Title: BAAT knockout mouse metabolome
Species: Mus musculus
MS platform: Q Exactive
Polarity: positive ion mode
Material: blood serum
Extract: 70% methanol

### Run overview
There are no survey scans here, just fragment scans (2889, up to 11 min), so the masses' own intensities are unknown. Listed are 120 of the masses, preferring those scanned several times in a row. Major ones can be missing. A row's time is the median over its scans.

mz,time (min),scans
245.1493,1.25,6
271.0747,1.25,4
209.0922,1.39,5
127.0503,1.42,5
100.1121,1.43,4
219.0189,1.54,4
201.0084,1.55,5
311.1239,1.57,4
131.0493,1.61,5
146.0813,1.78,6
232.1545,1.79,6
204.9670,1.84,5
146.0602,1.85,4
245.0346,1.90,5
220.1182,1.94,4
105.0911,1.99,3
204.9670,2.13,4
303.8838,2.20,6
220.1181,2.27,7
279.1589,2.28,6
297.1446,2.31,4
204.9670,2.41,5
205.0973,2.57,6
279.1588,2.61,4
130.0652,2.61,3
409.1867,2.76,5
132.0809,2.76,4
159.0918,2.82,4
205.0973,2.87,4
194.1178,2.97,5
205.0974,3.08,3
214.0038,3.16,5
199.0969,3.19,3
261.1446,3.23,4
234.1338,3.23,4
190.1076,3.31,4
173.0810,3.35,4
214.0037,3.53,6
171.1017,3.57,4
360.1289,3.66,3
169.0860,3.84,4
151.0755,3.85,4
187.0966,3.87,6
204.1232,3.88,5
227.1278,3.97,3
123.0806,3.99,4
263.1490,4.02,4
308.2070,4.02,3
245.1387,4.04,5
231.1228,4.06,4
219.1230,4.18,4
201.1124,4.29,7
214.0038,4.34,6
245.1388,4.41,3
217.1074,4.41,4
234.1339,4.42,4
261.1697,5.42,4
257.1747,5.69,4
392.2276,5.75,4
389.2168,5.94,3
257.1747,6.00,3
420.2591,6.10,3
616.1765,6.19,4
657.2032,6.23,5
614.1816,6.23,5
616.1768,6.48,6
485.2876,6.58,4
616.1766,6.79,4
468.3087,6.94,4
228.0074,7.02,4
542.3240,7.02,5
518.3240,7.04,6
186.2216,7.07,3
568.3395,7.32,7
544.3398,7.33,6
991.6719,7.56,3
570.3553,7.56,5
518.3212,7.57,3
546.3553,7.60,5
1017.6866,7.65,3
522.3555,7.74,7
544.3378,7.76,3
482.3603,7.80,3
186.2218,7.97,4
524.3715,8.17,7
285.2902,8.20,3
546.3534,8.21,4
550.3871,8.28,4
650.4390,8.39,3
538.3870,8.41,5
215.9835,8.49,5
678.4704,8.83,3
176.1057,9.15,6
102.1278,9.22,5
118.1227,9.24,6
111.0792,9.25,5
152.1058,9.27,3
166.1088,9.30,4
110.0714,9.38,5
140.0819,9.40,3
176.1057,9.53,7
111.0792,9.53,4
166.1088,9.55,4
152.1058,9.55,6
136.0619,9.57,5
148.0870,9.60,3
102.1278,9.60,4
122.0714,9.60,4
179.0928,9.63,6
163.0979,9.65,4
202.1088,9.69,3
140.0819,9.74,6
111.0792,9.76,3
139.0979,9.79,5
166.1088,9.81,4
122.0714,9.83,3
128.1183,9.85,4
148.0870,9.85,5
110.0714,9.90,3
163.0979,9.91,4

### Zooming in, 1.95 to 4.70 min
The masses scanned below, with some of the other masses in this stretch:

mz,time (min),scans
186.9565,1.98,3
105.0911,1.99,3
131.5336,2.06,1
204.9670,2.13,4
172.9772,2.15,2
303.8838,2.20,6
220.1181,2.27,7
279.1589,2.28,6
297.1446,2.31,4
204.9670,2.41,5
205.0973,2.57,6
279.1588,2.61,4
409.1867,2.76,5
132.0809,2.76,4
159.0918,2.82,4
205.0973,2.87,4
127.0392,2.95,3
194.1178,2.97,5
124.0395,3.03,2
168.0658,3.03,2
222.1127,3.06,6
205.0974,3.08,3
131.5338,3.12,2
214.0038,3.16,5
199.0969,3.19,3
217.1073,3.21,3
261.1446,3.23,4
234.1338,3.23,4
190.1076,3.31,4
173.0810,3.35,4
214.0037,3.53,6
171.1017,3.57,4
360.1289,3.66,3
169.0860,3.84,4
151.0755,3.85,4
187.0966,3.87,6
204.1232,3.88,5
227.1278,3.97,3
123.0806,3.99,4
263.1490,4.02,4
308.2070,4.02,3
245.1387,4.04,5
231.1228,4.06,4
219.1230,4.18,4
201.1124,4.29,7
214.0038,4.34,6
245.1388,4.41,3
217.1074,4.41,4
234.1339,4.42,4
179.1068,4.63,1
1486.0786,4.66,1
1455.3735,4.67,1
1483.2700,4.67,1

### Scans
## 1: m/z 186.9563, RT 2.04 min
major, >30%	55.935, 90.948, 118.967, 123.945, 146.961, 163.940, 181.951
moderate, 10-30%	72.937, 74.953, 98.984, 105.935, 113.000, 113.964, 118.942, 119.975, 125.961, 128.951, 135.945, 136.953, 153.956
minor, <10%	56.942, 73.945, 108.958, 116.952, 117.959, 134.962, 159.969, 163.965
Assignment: Likely inorganic or metal-containing ion.

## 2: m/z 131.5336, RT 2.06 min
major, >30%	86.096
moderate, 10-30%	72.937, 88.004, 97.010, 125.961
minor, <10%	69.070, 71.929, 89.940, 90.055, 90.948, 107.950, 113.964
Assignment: Likely inorganic or metal-containing ion. A better scan would help confirm this.

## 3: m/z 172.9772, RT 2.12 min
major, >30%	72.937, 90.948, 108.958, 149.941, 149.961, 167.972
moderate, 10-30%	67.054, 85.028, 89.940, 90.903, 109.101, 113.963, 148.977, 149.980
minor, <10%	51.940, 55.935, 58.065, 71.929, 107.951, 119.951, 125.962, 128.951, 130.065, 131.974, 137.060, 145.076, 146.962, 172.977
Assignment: Likely inorganic or metal-containing ion.

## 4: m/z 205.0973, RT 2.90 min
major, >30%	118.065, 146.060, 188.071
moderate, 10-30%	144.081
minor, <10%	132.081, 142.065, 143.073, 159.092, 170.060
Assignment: Level 2: Tryptophan | C11H12N2O2 | [M+H]+ | NC(Cc1c[nH]c2ccccc12)C(=O)O.
Peak formulas, by exact mass: 188.071 C11H10NO2+ loss of NH3 | 170.060 C11H8NO+ loss of H2O + NH3 | 159.092 C10H11N2+ tryptophan immonium | 146.060 C9H8NO+ loss of C2H5NO | 144.081 C10H10N+ loss of CH3NO2 | 142.065 C10H8N+ loss of CH5NO2 | 132.081 C9H10N+ (*Cc1c[nH]c2ccccc12) | 118.065 C8H8N+ (*c1c[nH]c2ccccc12)

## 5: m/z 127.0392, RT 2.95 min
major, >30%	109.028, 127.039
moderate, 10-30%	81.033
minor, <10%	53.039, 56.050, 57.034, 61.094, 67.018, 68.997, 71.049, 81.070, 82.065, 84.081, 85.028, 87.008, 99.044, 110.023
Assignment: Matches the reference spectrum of Phloroglucinol. Formula C6H6O3, ion [M+H]+, structure Oc1cc(O)cc(O)c1.
Peak formulas, by exact mass: 127.039 C6H7O3+ (precursor) | 109.028 C6H5O2+ loss of H2O | 99.044 C5H7O2+ loss of CO | 81.033 C5H5O+ loss of CH2O2 | 71.049 C4H7O+ loss of C2O2 | 68.997 C3HO2+ loss of C3H6O | 67.018 C4H3O+ loss of C2H4O2 | 53.039 C4H5+ loss of C2H2O3

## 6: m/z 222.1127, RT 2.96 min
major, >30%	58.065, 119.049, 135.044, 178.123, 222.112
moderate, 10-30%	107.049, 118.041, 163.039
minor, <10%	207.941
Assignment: Ion formula C12H16NO3+; adduct and structure open.
Peak formulas, by exact mass: 222.112 C12H16NO3+ (precursor) | 178.123 C11H16NO+ loss of CO2 | 163.039 C9H7O3+ loss of C3H9N | 135.044 C8H7O2+ loss of C4H9NO | 119.049 C8H7O+ loss of C4H9NO2 | 118.041 C8H6O+• | 107.049 C7H7O+ loss of C5H9NO2 | 58.065 C3H8N+ loss of C9H8O3

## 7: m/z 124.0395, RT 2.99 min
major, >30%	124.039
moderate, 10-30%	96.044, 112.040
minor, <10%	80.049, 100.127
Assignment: Ion formula C6H6NO2+; adduct and structure open.
Peak formulas, by exact mass: 124.039 C6H6NO2+ (precursor) | 96.044 C5H6NO+ loss of CO | 80.049 C5H6N+ loss of CO2

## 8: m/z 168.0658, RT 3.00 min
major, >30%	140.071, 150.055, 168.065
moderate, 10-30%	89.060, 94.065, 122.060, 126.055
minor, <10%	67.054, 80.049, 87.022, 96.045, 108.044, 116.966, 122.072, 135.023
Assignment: Ion C8H10NO3+, likely [M+H]+ of C8H9NO3; structure open.
Peak formulas, by exact mass: 168.065 C8H10NO3+ (precursor) | 150.055 C8H8NO2+ loss of H2O | 140.071 C7H10NO2+ loss of CO | 126.055 C6H8NO2+ loss of C2H2O | 122.060 C7H8NO+ loss of CH2O2 | 108.044 C6H6NO+ loss of C2H4O2 | 96.045 C5H6NO+ loss of C3H4O2 | 94.065 C6H8N+ loss of C2H2O3 | 80.049 C5H6N+ loss of C3H4O3 | 67.054 C5H7+ loss of C3H3NO3

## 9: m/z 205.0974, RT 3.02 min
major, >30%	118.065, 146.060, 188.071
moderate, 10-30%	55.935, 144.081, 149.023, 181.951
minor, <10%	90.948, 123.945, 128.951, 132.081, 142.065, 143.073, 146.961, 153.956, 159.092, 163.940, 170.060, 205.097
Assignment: [M+H]+ of Tryptophan (C11H12N2O2); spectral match. c1ccc2c(CC(N)C(=O)O)c[nH]c2c1 Alternative with the same formula: O=C(O)CNCc1c[nH]c2ccccc12.
Peak formulas, by exact mass: 205.097 C11H13N2O2+ (precursor) | 188.071 C11H10NO2+ loss of NH3 | 170.060 C11H8NO+ loss of H2O + NH3 | 159.092 C10H11N2+ loss of CH2O2 | 146.060 C9H8NO+ loss of C2H5NO | 144.081 C10H10N+ loss of CH3NO2 | 142.065 C10H8N+ loss of CH5NO2 | 132.081 C9H10N+ loss of C2H3NO2 | 118.065 C8H8N+ loss of C3H5NO2

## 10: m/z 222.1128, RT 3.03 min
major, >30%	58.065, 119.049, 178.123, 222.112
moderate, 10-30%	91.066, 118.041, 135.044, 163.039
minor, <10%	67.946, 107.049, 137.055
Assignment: Ion formula C12H16NO3+; adduct and structure open.
Peak formulas, by exact mass: 222.112 C12H16NO3+ (precursor) | 178.123 C11H16NO+ loss of CO2 | 163.039 C9H7O3+ loss of C3H9N | 135.044 C8H7O2+ loss of C4H9NO | 119.049 C8H7O+ loss of C4H9NO2 | 118.041 C8H6O+• | 107.049 C7H7O+ loss of C5H9NO2 | 58.065 C3H8N+ loss of C9H8O3

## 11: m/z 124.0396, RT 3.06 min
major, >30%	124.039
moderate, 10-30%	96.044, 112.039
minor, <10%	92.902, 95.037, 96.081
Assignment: Ion C6H6NO2+, likely [M+H]+ of C6H5NO2; structure open.
Peak formulas, by exact mass: 124.039 C6H6NO2+ (precursor) | 96.044 C5H6NO+ loss of CO
Chance of each structure for C6H5NO2 [M+H]+: Isonicotinic acid, O=C(O)c1ccncc1, p=22% | not listed, p=78%

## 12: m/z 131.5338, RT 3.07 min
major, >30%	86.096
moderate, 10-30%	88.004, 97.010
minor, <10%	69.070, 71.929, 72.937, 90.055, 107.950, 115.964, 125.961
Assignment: No annotation.

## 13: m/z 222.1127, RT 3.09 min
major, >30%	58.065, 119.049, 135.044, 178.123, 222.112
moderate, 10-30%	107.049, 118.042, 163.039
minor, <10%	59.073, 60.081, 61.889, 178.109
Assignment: Ion formula C12H16NO3+; adduct and structure open.
Peak formulas, by exact mass: 222.112 C12H16NO3+ (precursor) | 178.123 C11H16NO+ loss of CO2 | 163.039 C9H7O3+ loss of C3H9N | 135.044 C8H7O2+ loss of C4H9NO | 119.049 C8H7O+ loss of C4H9NO2 | 118.042 C8H6O+• | 107.049 C7H7O+ loss of C5H9NO2 | 60.081 C3H10N+ loss of C9H6O3 | 58.065 C3H8N+ loss of C9H8O3

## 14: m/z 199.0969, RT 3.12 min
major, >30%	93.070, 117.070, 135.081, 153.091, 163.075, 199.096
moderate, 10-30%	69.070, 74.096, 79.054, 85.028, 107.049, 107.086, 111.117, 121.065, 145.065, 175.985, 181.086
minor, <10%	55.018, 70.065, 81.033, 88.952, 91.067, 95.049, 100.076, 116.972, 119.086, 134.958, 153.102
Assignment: Ion formula C10H15O4+; adduct and structure open.
Peak formulas, by exact mass: 199.096 C10H15O4+ (precursor) | 181.086 C10H13O3+ loss of H2O | 163.075 C10H11O2+ loss of 2 H2O | 153.091 C9H13O2+ loss of CH2O2 | 145.065 C10H9O+ loss of 3 H2O | 135.081 C9H11O+ loss of CH2O2 + H2O | 121.065 C8H9O+ loss of C2H6O3 | 119.086 C9H11+ loss of CH4O4 | 117.070 C9H9+ | 111.117 C8H15+ loss of C2O4 | 107.086 C8H11+ loss of C2H4O4 | 107.049 C7H7O+ loss of C3H8O3 | 95.049 C6H7O+ loss of C4H8O3 | 93.070 C7H9+ loss of C3H6O4 | 85.028 C4H5O2+ loss of C6H10O2 | 81.033 C5H5O+ loss of C5H10O3 | 79.054 C6H7+ loss of C4H8O4 | 69.070 C5H9+ loss of C5H6O4 | 55.018 C3H3O+ loss of C7H12O3

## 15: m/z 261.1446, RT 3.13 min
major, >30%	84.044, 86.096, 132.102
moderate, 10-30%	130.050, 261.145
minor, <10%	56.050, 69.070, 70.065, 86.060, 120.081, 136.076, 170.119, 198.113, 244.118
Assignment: [M+H]+, C11H20N2O5, CC(C)CC(N=C(O)CCC(N)C(=O)O)C(=O)O, gamma-Glutamylleucine [level 2] Isomers are not excluded.
Peak formulas, by exact mass: 261.145 C11H21N2O5+ (precursor) | 244.118 C11H18NO5+ loss of NH3 | 198.113 C10H16NO3+ loss of CH5NO2 | 132.102 C6H14NO2+ loss of C5H7NO3 | 130.050 C5H8NO3+ loss of C6H13NO2 | 86.096 C5H12N+ loss of C6H9NO5 | 86.060 C4H8NO+ loss of C7H13NO4 | 84.044 C4H6NO+ loss of C7H15NO4 | 56.050 C3H6N+

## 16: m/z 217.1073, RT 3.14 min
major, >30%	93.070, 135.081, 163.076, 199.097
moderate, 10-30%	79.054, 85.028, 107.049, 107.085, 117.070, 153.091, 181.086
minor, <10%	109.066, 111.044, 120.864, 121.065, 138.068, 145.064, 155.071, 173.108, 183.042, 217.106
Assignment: Ion formula C10H17O5+; adduct and structure open.
Peak formulas, by exact mass: 217.106 C10H17O5+ (precursor) | 199.097 C10H15O4+ loss of H2O | 181.086 C10H13O3+ loss of 2 H2O | 163.076 C10H11O2+ loss of 3 H2O | 155.071 C8H11O3+ loss of C2H6O2 | 153.091 C9H13O2+ loss of CH2O2 + H2O | 145.064 C10H9O+ | 135.081 C9H11O+ | 121.065 C8H9O+ | 117.070 C9H9+ | 111.044 C6H7O2+ loss of C4H10O3 | 107.085 C8H11+ loss of C2H6O5 | 107.049 C7H7O+ | 93.070 C7H9+ loss of C3H8O5 | 85.028 C4H5O2+ loss of C6H12O3 | 79.054 C6H7+ loss of C4H10O5

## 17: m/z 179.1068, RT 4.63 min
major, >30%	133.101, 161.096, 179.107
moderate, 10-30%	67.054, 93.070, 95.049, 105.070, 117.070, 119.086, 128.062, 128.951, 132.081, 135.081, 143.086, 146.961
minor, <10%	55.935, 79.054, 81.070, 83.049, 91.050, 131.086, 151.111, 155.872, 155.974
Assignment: Ion C11H15O2+, likely [M+H]+ of C11H14O2; structure open.
Peak formulas, by exact mass: 179.107 C11H15O2+ (precursor) | 161.096 C11H13O+ loss of H2O | 151.111 C10H15O+ loss of CO | 143.086 C11H11+ loss of 2 H2O | 135.081 C9H11O+ loss of C2H4O | 133.101 C10H13+ loss of CH2O2 | 131.086 C10H11+ loss of CH4O2 | 128.062 C10H8+• | 119.086 C9H11+ loss of C2H4O2 | 117.070 C9H9+ loss of C2H6O2 | 105.070 C8H9+ loss of C3H6O2 | 95.049 C6H7O+ loss of C5H8O | 93.070 C7H9+ loss of C4H6O2 | 83.049 C5H7O+ loss of C6H8O | 81.070 C6H9+ loss of C5H6O2 | 79.054 C6H7+ loss of C5H8O2 | 67.054 C5H7+ loss of C6H8O2

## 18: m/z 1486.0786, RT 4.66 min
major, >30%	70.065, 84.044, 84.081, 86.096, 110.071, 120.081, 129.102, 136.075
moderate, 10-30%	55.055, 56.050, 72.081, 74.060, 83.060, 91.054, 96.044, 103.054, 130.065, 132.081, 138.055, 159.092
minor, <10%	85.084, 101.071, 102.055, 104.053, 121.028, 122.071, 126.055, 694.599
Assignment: Small ions: 159.092 C10H11N2+, 138.055 C7H8NO2+, 136.075 C8H10NO+, 132.081 C9H10N+, 130.065 C9H8N+, 129.102 C6H13N2O+, 126.055 C6H8NO2+, 122.071 C6H8N3+, 120.081 C8H10N+, 110.071 C5H8N3+, 103.054 C8H7+, 102.055 C4H8NO2+, 101.071 C4H9N2O+, 96.044 C5H6NO+, 91.054 C7H7+, 86.096 C5H12N+, 84.081 C5H10N+, 84.044 C4H6NO+, 83.060 C4H7N2+, 74.060 C3H8NO+, 72.081 C4H10N+, 70.065 C4H8N+, 56.050 C3H6N+, 55.055 C4H7+. Commonly read as 136.075 (tyrosine immonium), 120.081 (phenylalanine immonium), 110.071 (histidine immonium), though other structures fit.

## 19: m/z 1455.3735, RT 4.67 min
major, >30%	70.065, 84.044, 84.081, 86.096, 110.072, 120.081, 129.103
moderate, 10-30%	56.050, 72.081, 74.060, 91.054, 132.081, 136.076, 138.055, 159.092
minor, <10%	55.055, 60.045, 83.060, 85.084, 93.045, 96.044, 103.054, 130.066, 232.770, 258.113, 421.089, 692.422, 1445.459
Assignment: Small ions: 159.092 C10H11N2+, 138.055 C7H8NO2+, 136.076 C8H10NO+, 132.081 C9H10N+, 129.103 C6H13N2O+, 120.081 C8H10N+, 110.072 C5H8N3+, 103.054 C8H7+, 96.044 C5H6NO+, 93.045 C5H5N2+, 91.054 C7H7+, 86.096 C5H12N+, 84.081 C5H10N+, 84.044 C4H6NO+, 83.060 C4H7N2+, 74.060 C3H8NO+, 72.081 C4H10N+, 70.065 C4H8N+, 60.045 C2H6NO+, 56.050 C3H6N+, 55.055 C4H7+. Commonly read as 159.092 (tryptophan immonium), 136.076 (tyrosine immonium), 120.081 (phenylalanine immonium), though other structures fit.

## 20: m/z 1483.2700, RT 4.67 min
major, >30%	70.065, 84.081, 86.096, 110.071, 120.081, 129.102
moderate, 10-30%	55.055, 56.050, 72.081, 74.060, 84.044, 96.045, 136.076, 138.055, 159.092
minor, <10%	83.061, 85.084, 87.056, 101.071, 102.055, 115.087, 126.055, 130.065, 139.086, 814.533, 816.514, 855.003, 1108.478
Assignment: Small ions: 159.092 C10H11N2+, 139.086 C7H11N2O+, 138.055 C7H8NO2+, 136.076 C8H10NO+, 130.065 C9H8N+, 129.102 C6H13N2O+, 120.081 C8H10N+, 115.087 C5H11N2O+, 110.071 C5H8N3+, 102.055 C4H8NO2+, 96.045 C5H6NO+, 86.096 C5H12N+, 84.081 C5H10N+, 84.044 C4H6NO+, 83.061 C4H7N2+, 74.060 C3H8NO+, 72.081 C4H10N+, 70.065 C4H8N+, 56.050 C3H6N+, 55.055 C4H7+. Commonly read as 136.076 (tyrosine immonium), 120.081 (phenylalanine immonium), 110.071 (histidine immonium), though other structures fit.

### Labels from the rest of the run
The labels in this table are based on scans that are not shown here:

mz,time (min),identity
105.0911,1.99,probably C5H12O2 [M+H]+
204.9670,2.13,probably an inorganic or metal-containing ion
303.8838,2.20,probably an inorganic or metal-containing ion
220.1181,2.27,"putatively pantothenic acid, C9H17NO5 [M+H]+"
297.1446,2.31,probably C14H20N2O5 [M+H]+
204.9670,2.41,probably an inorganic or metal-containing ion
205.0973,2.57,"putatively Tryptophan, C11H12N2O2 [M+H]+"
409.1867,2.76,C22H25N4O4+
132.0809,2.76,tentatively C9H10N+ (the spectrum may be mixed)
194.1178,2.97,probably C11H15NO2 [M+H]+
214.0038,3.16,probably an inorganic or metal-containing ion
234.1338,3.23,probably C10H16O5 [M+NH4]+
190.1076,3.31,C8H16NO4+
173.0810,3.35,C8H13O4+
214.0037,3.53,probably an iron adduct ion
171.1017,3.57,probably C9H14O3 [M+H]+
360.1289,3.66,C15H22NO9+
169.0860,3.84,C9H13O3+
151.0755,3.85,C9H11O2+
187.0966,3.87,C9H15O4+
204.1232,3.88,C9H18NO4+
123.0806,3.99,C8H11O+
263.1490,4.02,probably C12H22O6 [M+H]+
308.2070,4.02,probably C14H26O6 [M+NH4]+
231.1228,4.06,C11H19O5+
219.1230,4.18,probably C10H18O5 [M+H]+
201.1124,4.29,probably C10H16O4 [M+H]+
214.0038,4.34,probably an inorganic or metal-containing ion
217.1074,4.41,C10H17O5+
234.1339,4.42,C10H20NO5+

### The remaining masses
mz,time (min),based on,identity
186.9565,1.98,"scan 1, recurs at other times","probably an inorganic or metal-containing ion (perhaps background, or a peak's tail)"
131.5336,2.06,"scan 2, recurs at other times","probably an inorganic or metal-containing ion (perhaps background, or a peak's tail)"
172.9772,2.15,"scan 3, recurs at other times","probably an inorganic or metal-containing ion (perhaps background, or a peak's tail)"
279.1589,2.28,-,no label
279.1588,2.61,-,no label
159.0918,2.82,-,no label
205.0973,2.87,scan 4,"putatively Tryptophan, C11H12N2O2 [M+H]+"
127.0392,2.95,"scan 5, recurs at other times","putatively Phloroglucinol, C6H6O3 [M+H]+ (perhaps background, or a peak's tail)"
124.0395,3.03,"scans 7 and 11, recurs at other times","probably C6H5NO2 [M+H]+ (perhaps background, or a peak's tail)"
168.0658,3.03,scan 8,probably C8H9NO3 [M+H]+
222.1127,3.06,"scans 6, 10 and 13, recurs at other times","C12H16NO3+ (perhaps background, or a peak's tail)"
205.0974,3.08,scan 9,"putatively Tryptophan or an isomer, C11H12N2O2 [M+H]+"
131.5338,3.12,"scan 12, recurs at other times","no label (perhaps background, or a peak's tail)"
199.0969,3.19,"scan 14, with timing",probably [M+H-H2O]+ of the molecule that gives 234.1338 (C10H16O5)
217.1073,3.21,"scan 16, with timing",probably [M+H]+ of the molecule that gives 234.1338 (C10H16O5)
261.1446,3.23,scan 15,"putatively gamma-Glutamylleucine or an isomer, C11H20N2O5 [M+H]+"
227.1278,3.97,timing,probably [M+H-2H2O]+ of the molecule that gives 263.1490 (C12H22O6)
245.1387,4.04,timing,probably [M+H-H2O]+ of the molecule that gives 263.1490 (C12H22O6)
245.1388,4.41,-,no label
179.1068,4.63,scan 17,probably C11H14O2 [M+H]+
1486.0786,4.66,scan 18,no label
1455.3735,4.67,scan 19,no label
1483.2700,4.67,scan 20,no label

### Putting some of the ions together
- At 3.23 min, 3 masses probably come from one molecule, C10H16O5: 234.1338 [M+NH4]+, 217.1073 [M+H]+ and 199.0969 [M+H-H2O]+.
- At 4.02 min, 3 masses probably come from one molecule, C12H22O6: 263.1490 [M+H]+, 245.1387 [M+H-H2O]+ and 227.1278 [M+H-2H2O]+.